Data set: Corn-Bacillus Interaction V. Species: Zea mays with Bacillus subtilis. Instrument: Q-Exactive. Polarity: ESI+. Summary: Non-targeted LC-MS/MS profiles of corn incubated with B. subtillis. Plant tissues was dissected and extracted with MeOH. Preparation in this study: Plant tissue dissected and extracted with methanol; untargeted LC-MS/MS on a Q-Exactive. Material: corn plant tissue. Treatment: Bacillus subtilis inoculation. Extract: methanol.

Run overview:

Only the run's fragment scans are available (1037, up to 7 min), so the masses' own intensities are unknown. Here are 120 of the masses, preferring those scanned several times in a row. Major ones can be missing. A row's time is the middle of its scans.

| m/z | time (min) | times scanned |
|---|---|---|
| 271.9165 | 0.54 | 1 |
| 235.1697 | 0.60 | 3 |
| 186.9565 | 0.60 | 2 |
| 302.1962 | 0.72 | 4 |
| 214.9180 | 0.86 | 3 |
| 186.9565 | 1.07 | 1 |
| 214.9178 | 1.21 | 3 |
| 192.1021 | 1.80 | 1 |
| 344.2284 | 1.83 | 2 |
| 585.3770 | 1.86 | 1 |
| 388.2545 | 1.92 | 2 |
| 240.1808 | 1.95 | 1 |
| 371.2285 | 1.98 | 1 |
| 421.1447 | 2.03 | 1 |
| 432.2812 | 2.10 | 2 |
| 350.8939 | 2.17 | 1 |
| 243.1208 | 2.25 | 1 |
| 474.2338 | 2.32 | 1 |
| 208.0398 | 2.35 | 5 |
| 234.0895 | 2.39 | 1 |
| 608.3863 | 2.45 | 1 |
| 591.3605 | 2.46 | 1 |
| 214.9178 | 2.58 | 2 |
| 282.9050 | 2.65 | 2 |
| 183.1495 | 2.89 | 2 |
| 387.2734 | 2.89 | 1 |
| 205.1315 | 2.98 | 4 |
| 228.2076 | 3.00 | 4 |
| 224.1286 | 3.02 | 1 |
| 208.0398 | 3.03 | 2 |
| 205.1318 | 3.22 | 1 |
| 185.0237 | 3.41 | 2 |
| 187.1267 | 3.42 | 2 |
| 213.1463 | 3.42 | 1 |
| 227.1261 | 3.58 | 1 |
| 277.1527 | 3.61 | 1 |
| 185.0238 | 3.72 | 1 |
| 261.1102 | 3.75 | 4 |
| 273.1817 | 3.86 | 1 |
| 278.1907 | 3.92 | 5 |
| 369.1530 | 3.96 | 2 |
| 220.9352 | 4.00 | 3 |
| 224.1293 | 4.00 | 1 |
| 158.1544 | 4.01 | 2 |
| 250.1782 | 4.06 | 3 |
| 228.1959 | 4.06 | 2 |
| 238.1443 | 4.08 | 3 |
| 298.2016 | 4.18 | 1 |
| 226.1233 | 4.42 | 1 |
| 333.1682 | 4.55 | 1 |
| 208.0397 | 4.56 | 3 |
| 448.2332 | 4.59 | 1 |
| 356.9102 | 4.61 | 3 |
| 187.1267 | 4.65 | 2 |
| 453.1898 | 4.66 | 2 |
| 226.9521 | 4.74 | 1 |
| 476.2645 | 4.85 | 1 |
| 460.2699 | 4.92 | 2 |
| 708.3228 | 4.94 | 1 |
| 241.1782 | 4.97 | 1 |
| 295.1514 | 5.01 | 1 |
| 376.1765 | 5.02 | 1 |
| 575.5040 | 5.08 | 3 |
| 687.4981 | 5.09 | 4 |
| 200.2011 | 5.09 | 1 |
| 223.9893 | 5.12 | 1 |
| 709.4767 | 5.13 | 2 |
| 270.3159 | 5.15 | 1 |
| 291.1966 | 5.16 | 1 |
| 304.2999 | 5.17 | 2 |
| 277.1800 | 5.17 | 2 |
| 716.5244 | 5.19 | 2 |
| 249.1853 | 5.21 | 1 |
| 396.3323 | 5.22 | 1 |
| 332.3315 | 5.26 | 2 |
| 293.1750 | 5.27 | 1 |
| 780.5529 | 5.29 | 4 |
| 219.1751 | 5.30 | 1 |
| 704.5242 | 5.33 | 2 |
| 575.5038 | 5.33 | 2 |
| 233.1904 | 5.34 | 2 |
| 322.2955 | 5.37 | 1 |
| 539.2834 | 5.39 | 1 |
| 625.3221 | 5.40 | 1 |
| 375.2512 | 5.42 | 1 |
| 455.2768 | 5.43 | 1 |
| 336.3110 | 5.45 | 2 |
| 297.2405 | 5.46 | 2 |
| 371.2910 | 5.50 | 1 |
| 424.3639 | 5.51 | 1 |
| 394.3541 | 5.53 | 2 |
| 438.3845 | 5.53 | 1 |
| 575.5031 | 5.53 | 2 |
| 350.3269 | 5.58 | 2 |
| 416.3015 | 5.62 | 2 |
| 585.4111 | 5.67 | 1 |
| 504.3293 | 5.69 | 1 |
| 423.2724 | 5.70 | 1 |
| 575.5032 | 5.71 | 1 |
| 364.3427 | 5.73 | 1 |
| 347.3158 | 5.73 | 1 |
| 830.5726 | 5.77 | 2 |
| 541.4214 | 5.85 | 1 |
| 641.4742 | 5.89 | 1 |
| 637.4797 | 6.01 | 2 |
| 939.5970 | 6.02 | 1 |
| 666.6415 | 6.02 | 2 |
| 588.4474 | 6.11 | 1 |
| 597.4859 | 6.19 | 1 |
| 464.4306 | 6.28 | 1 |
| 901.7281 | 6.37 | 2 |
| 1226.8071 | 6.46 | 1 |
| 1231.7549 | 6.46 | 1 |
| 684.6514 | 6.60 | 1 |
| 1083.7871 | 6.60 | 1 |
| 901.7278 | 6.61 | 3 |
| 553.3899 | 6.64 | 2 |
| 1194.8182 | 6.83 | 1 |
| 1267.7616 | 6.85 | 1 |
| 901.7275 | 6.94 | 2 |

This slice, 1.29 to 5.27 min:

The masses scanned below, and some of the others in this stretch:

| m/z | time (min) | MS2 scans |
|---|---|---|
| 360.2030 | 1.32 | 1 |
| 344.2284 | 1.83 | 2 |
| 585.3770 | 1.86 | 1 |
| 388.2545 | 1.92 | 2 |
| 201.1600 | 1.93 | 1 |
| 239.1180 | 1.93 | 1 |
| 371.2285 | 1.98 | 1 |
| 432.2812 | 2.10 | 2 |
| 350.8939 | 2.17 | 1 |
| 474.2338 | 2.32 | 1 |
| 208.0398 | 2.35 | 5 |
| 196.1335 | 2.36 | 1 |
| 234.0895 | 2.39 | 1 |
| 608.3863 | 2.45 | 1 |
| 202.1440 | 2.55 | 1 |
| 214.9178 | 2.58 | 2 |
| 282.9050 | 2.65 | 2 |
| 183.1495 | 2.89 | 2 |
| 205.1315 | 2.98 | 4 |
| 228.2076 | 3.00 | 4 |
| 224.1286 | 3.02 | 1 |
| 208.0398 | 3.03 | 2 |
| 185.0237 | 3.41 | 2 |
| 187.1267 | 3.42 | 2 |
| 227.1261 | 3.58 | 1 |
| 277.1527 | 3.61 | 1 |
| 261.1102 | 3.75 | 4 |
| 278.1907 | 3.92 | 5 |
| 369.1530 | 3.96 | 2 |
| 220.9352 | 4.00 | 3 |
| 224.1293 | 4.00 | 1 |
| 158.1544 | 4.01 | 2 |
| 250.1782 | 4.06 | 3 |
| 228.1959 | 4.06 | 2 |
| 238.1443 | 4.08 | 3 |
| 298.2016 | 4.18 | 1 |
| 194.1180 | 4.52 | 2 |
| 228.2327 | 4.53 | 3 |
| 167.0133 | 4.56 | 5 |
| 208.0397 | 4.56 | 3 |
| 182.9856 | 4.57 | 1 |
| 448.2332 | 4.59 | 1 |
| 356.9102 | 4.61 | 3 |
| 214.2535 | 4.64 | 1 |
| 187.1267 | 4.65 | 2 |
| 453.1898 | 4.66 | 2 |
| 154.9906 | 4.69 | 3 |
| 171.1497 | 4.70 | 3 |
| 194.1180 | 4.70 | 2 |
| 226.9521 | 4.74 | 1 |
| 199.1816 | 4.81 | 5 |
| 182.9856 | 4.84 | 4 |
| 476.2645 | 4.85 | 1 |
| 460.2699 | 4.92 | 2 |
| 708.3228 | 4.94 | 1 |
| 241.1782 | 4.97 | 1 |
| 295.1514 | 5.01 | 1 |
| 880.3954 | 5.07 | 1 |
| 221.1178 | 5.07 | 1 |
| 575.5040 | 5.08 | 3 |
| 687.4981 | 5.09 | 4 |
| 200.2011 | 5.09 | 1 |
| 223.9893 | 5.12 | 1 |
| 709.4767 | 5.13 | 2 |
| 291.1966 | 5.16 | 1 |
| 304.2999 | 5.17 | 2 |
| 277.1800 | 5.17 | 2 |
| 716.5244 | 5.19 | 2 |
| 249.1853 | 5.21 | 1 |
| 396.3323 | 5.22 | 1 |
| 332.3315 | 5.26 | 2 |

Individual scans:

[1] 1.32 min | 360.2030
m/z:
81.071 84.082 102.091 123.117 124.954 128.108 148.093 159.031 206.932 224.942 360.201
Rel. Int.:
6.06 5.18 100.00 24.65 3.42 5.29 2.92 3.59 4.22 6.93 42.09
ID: C17H30NO7+; most likely C17H29NO7 as [M+H]+. No structure assigned.
Ranked candidates for C17H29NO7 [M+H]+:
CC1(C)CC(OC(=O)CC(CC(=O)O)C(=O)O)CC(C)(C)N1CCO (in silico), p=0.13
none of these, p=0.87
Peak formulas, by exact mass:
360.201 = precursor
128.108 = C7H14NO+
123.117 = C9H15+
102.091 = C5H12NO+
81.071 = C6H9+

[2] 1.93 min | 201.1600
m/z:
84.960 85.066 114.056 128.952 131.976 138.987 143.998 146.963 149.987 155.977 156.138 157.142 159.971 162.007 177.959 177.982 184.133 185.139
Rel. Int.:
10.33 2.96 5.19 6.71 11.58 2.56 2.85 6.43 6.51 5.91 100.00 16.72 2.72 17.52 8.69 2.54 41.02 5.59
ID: Composition C10H21N2O2+; not identified further.
Peak formulas, by exact mass:
184.133 = C10H18NO2+
156.138 = C9H18NO+

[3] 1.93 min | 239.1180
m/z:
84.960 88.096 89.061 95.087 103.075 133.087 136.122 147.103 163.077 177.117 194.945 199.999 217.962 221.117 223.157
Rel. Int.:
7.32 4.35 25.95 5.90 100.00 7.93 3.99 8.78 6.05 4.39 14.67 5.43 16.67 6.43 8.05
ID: No annotation.

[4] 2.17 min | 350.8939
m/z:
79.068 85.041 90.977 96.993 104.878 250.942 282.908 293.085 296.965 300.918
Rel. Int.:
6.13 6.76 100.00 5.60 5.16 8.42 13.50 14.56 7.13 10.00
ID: Likely inorganic or metal-containing ion.

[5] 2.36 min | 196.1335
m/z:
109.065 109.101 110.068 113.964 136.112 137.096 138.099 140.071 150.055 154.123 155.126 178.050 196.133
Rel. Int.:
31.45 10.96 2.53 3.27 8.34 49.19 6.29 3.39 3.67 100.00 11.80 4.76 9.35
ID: Composition C11H18NO2+; not identified further.
Peak formulas, by exact mass:
196.133 = precursor
154.123 = C9H16NO+
137.096 = C9H13O+
136.112 = C9H14N+
109.101 = C8H13+
109.065 = C7H9O+

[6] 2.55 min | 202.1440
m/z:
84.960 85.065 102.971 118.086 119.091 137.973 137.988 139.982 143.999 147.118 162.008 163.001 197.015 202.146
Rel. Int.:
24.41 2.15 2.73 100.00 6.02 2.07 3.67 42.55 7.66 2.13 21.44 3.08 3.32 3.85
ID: C10H20NO3+; most likely C10H19NO3 as [M+H]+. No structure assigned. Likely class: Carboxylic acids and derivatives.
Peak formulas, by exact mass:
202.146 = precursor
118.086 = C5H12NO2+

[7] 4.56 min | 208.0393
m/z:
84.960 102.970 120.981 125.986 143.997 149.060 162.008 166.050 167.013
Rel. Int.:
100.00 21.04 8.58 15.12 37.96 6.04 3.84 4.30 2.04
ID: Probably not a sample metabolite as such: calcium adduct ion, CaC7H10N3O2+.

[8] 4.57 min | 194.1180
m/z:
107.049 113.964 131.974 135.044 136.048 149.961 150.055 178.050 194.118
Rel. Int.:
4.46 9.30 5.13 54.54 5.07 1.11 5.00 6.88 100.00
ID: Tentative composition C11H16NO2+.
Peak formulas, by exact mass:
194.118 = precursor
150.055 = C8H8NO2+
135.044 = C8H7O2+
107.049 = C7H7O+

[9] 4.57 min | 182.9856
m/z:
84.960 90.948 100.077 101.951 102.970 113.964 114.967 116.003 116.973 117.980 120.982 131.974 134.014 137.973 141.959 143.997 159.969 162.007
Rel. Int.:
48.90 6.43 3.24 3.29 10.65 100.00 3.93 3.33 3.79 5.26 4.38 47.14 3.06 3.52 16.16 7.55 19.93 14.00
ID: Likely inorganic or metal-containing ion.

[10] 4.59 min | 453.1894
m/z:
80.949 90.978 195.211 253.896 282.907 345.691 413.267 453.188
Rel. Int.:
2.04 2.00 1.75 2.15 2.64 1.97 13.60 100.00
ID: Composition C24H30NaO7+; not identified further. Another ion of the same compound would help confirm this.

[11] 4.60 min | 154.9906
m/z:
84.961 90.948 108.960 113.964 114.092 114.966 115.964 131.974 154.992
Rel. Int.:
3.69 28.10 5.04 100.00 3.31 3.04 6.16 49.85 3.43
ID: Likely inorganic or metal-containing ion.

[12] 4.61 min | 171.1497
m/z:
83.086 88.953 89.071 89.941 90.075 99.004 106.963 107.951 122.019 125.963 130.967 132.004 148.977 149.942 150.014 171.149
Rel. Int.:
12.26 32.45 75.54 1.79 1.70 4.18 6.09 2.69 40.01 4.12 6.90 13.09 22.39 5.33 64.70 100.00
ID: Tentative composition C9H19N2O+. This spectrum alone may not be enough to confirm it.

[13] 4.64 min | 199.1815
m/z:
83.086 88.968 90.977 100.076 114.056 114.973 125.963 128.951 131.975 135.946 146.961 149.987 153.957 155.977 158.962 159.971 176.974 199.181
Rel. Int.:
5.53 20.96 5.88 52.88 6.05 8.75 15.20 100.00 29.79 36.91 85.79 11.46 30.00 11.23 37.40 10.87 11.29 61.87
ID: Tentative composition C11H23N2O+. This spectrum alone may not be enough to confirm it. Much of the strong signal is not assigned to this ion.

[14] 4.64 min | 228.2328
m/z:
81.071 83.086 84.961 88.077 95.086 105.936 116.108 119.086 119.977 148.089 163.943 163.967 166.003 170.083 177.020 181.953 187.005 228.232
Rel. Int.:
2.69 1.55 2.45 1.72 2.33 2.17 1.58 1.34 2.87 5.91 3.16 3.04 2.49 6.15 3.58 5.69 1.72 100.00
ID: Tentative composition C14H30NO+. This scan alone may not settle the call.

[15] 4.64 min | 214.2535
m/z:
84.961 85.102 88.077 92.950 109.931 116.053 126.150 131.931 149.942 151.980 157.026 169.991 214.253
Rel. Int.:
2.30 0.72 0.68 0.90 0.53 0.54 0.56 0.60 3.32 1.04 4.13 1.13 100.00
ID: Tentative composition C14H32N+. This scan alone may not settle the call.

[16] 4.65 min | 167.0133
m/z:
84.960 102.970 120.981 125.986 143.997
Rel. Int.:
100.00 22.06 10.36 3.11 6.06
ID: Likely inorganic or metal-containing ion.

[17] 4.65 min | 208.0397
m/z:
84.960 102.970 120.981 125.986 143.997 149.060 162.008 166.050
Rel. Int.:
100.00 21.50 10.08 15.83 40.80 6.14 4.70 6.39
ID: Probably not a sample metabolite as such: calcium adduct ion, CaC7H10N3O2+.

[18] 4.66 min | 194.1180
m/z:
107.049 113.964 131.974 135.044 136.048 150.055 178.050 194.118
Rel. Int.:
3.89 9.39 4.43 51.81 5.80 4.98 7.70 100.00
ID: Tentative composition C11H16NO2+.
Peak formulas, by exact mass:
194.118 = precursor
150.055 = C8H8NO2+
135.044 = C8H7O2+
107.049 = C7H7O+

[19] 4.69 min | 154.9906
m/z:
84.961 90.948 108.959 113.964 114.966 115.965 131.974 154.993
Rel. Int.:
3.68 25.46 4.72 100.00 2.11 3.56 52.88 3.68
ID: Likely inorganic or metal-containing ion.

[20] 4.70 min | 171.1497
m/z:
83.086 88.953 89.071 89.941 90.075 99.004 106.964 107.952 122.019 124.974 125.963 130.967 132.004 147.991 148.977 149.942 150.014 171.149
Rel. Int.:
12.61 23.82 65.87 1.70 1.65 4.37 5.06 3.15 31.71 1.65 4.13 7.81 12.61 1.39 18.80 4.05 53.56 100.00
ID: Tentative composition C9H19N2O+. This scan alone may not settle the call.

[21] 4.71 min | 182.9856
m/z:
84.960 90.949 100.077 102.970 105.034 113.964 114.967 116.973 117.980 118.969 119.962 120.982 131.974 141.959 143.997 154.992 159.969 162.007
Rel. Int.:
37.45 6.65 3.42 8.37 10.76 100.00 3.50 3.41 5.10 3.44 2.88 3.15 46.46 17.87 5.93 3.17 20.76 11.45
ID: Likely inorganic or metal-containing ion.

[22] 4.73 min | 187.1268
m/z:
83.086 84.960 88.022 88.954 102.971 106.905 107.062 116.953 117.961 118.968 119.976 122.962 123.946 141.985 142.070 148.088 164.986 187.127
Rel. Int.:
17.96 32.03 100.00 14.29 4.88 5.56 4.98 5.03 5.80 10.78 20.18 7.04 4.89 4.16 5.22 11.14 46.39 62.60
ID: Tentative composition C9H19N2S+.

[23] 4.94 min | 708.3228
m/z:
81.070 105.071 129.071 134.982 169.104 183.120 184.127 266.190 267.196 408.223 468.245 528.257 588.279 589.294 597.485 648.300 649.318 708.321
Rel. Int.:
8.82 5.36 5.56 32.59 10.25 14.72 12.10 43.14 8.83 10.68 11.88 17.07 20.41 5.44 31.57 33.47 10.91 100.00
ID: Level 4: C39H43FN7O3P | [M+H]+.
Peak formulas, by exact mass:
708.321 = precursor
81.070 = C6H9+

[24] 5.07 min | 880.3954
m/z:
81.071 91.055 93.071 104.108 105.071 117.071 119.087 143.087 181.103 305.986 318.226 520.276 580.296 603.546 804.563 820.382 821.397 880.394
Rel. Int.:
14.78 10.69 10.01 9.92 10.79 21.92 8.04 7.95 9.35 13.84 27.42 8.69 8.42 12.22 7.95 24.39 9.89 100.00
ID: No annotation.

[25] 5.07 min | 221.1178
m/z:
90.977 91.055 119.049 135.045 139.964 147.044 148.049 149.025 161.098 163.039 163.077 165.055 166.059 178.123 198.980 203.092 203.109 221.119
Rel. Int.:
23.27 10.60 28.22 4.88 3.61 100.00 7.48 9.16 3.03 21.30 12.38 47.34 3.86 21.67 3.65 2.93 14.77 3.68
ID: C13H17O3+; most likely C13H16O3 as [M+H]+. No structure assigned. Likely class: Cinnamic acids and derivatives.
Ranked candidates for C13H16O3 [M+H]+:
butyl (E)-3-(4-hydroxyphenyl)prop-2-enoate, CCCCOC(=O)C=Cc1ccc(O)cc1, p=0.12
butan-2-yl (E)-3-(4-hydroxyphenyl)prop-2-enoate, CCC(C)OC(=O)C=Cc1ccc(O)cc1, p=0.05
3-(4-butoxyphenyl)prop-2-enoic acid, CCCCOc1ccc(C=CC(=O)O)cc1, p=0.04
none of these, p=0.79
Peak formulas, by exact mass:
221.119 = precursor
165.055 = C9H9O3+
163.039 = C9H7O3+
147.044 = C9H7O2+
135.045 = C8H7O2+
119.049 = C8H7O+
91.055 = C7H7+

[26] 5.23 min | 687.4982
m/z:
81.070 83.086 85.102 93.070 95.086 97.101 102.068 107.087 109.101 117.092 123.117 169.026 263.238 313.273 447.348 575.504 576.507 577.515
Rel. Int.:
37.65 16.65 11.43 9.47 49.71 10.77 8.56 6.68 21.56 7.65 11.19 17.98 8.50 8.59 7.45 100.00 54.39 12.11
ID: C38H72O8P+; most likely C38H71O8P as [M+H]+. No structure assigned. Likely class: Glycerophospholipids.
Ranked candidates for C38H71O8P [M+H]+:
CCCCCC=CCC=CCCCCCCCC(=O)OC(COC(=O)CCCCCCCCCCCCCCC)COP(=O)(O)OC, p=0.21
CCCCCCCC=CCCCCCCCC(=O)OCC(COP(=O)(O)OC)OC(=O)CCCCCCCC=CCCCCCCC, p=0.05
none of these, p=0.74
Peak formulas, by exact mass:
575.504 = C37H67O4+
447.348 = C28H47O4+
313.273 = C19H37O3+
263.238 = C18H31O+
169.026 = C4H10O5P+
123.117 = C9H15+
109.101 = C8H13+
97.101 = C7H13+
95.086 = C7H11+
93.070 = C7H9+
85.102 = C6H13+
83.086 = C6H11+
81.070 = C6H9+

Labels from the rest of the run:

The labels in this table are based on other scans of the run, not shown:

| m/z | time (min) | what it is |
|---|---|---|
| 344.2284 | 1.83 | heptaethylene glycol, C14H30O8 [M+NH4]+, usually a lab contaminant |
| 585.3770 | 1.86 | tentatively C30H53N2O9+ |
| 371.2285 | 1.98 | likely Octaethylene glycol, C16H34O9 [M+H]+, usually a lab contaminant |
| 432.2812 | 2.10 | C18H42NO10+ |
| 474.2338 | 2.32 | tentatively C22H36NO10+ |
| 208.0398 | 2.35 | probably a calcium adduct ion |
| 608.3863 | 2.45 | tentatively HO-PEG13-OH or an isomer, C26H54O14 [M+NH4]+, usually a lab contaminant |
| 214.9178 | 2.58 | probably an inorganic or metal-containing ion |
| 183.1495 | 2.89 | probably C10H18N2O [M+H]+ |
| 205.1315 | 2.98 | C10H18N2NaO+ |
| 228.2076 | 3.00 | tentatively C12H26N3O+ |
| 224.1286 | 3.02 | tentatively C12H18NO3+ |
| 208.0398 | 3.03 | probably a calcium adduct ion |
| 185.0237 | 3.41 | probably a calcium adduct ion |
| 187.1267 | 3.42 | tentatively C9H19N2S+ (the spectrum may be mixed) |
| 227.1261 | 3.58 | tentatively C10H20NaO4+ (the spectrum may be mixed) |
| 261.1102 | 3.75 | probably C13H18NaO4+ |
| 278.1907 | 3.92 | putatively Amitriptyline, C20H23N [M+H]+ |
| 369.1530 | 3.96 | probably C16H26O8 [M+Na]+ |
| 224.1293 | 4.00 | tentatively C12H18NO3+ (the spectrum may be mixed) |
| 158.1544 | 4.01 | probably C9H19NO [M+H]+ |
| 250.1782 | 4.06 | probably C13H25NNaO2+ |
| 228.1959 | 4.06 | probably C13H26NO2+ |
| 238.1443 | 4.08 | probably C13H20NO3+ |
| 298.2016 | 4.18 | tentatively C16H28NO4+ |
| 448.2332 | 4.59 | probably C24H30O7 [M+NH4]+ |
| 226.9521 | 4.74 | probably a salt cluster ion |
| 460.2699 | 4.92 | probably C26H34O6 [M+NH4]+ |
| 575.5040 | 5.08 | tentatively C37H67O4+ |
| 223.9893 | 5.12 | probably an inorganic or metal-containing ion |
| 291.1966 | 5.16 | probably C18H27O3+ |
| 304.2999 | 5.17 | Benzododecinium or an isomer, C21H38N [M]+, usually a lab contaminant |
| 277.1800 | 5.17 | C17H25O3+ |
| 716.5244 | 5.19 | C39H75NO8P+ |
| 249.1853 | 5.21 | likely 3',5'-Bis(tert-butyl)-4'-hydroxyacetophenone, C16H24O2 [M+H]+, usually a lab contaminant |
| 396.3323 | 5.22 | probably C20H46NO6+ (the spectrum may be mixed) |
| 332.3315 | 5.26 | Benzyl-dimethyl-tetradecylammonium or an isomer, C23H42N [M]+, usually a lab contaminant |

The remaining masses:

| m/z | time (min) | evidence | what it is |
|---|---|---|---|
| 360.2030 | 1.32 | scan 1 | probably C17H29NO7 [M+H]+ |
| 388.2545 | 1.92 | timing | probably [M+NH4]+ of the molecule that gives 371.2285 (likely Octaethylene glycol), usually a lab contaminant |
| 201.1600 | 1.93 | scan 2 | C10H21N2O2+ |
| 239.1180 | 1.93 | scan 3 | not assigned |
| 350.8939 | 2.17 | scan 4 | probably an inorganic or metal-containing ion |
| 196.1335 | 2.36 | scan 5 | C11H18NO2+ |
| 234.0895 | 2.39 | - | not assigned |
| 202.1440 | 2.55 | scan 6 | probably C10H19NO3 [M+H]+ |
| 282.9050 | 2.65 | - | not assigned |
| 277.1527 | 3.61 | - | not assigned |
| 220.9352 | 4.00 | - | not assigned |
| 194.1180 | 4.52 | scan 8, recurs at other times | tentatively C11H16NO2+ (perhaps background, or a peak's tail) |
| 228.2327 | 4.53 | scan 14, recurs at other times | tentatively C14H30NO+ (perhaps background, or a peak's tail) |
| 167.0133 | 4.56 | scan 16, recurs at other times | probably an inorganic or metal-containing ion (perhaps background, or a peak's tail) |
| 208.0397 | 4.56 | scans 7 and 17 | probably a calcium adduct ion |
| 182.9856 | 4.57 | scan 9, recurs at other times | probably an inorganic or metal-containing ion (perhaps background, or a peak's tail) |
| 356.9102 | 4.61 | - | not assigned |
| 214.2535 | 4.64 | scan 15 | tentatively C14H32N+ |
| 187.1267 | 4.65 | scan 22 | tentatively C9H19N2S+ |
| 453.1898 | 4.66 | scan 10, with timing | probably [M+Na]+ of the molecule that gives 448.2332 (C24H30O7) |
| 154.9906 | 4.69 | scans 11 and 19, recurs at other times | probably an inorganic or metal-containing ion (perhaps background, or a peak's tail) |
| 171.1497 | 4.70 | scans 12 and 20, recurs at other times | tentatively C9H19N2O+ (perhaps background, or a peak's tail) |
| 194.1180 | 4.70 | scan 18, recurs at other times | tentatively C11H16NO2+ (perhaps background, or a peak's tail) |
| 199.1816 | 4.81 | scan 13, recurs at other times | tentatively C11H23N2O+ (the spectrum may be mixed) (perhaps background, or a peak's tail) |
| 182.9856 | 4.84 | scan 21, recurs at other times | probably an inorganic or metal-containing ion (perhaps background, or a peak's tail) |
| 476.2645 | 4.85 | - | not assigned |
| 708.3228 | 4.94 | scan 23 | probably C39H43FN7O3P [M+H]+ |
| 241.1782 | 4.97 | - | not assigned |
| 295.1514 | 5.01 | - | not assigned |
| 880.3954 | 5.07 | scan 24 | not assigned |
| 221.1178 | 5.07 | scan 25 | probably C13H16O3 [M+H]+ |
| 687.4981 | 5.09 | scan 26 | probably C38H71O8P [M+H]+ |
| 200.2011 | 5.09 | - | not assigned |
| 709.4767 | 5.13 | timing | probably [M+Na]+ of the molecule that gives 687.4981 (C38H71O8P) |

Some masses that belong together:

- At 1.98 min, 2 masses probably come from one molecule, likely Octaethylene glycol (C16H34O9), usually a lab contaminant: 371.2285 [M+H]+ and 388.2545 [M+NH4]+.
- At 4.59 min, 2 masses probably come from one molecule, C24H30O7: 448.2332 [M+NH4]+ and 453.1898 [M+Na]+.
- At 5.09 min, 2 masses probably come from one molecule, C38H71O8P: 687.4981 [M+H]+ and 709.4767 [M+Na]+.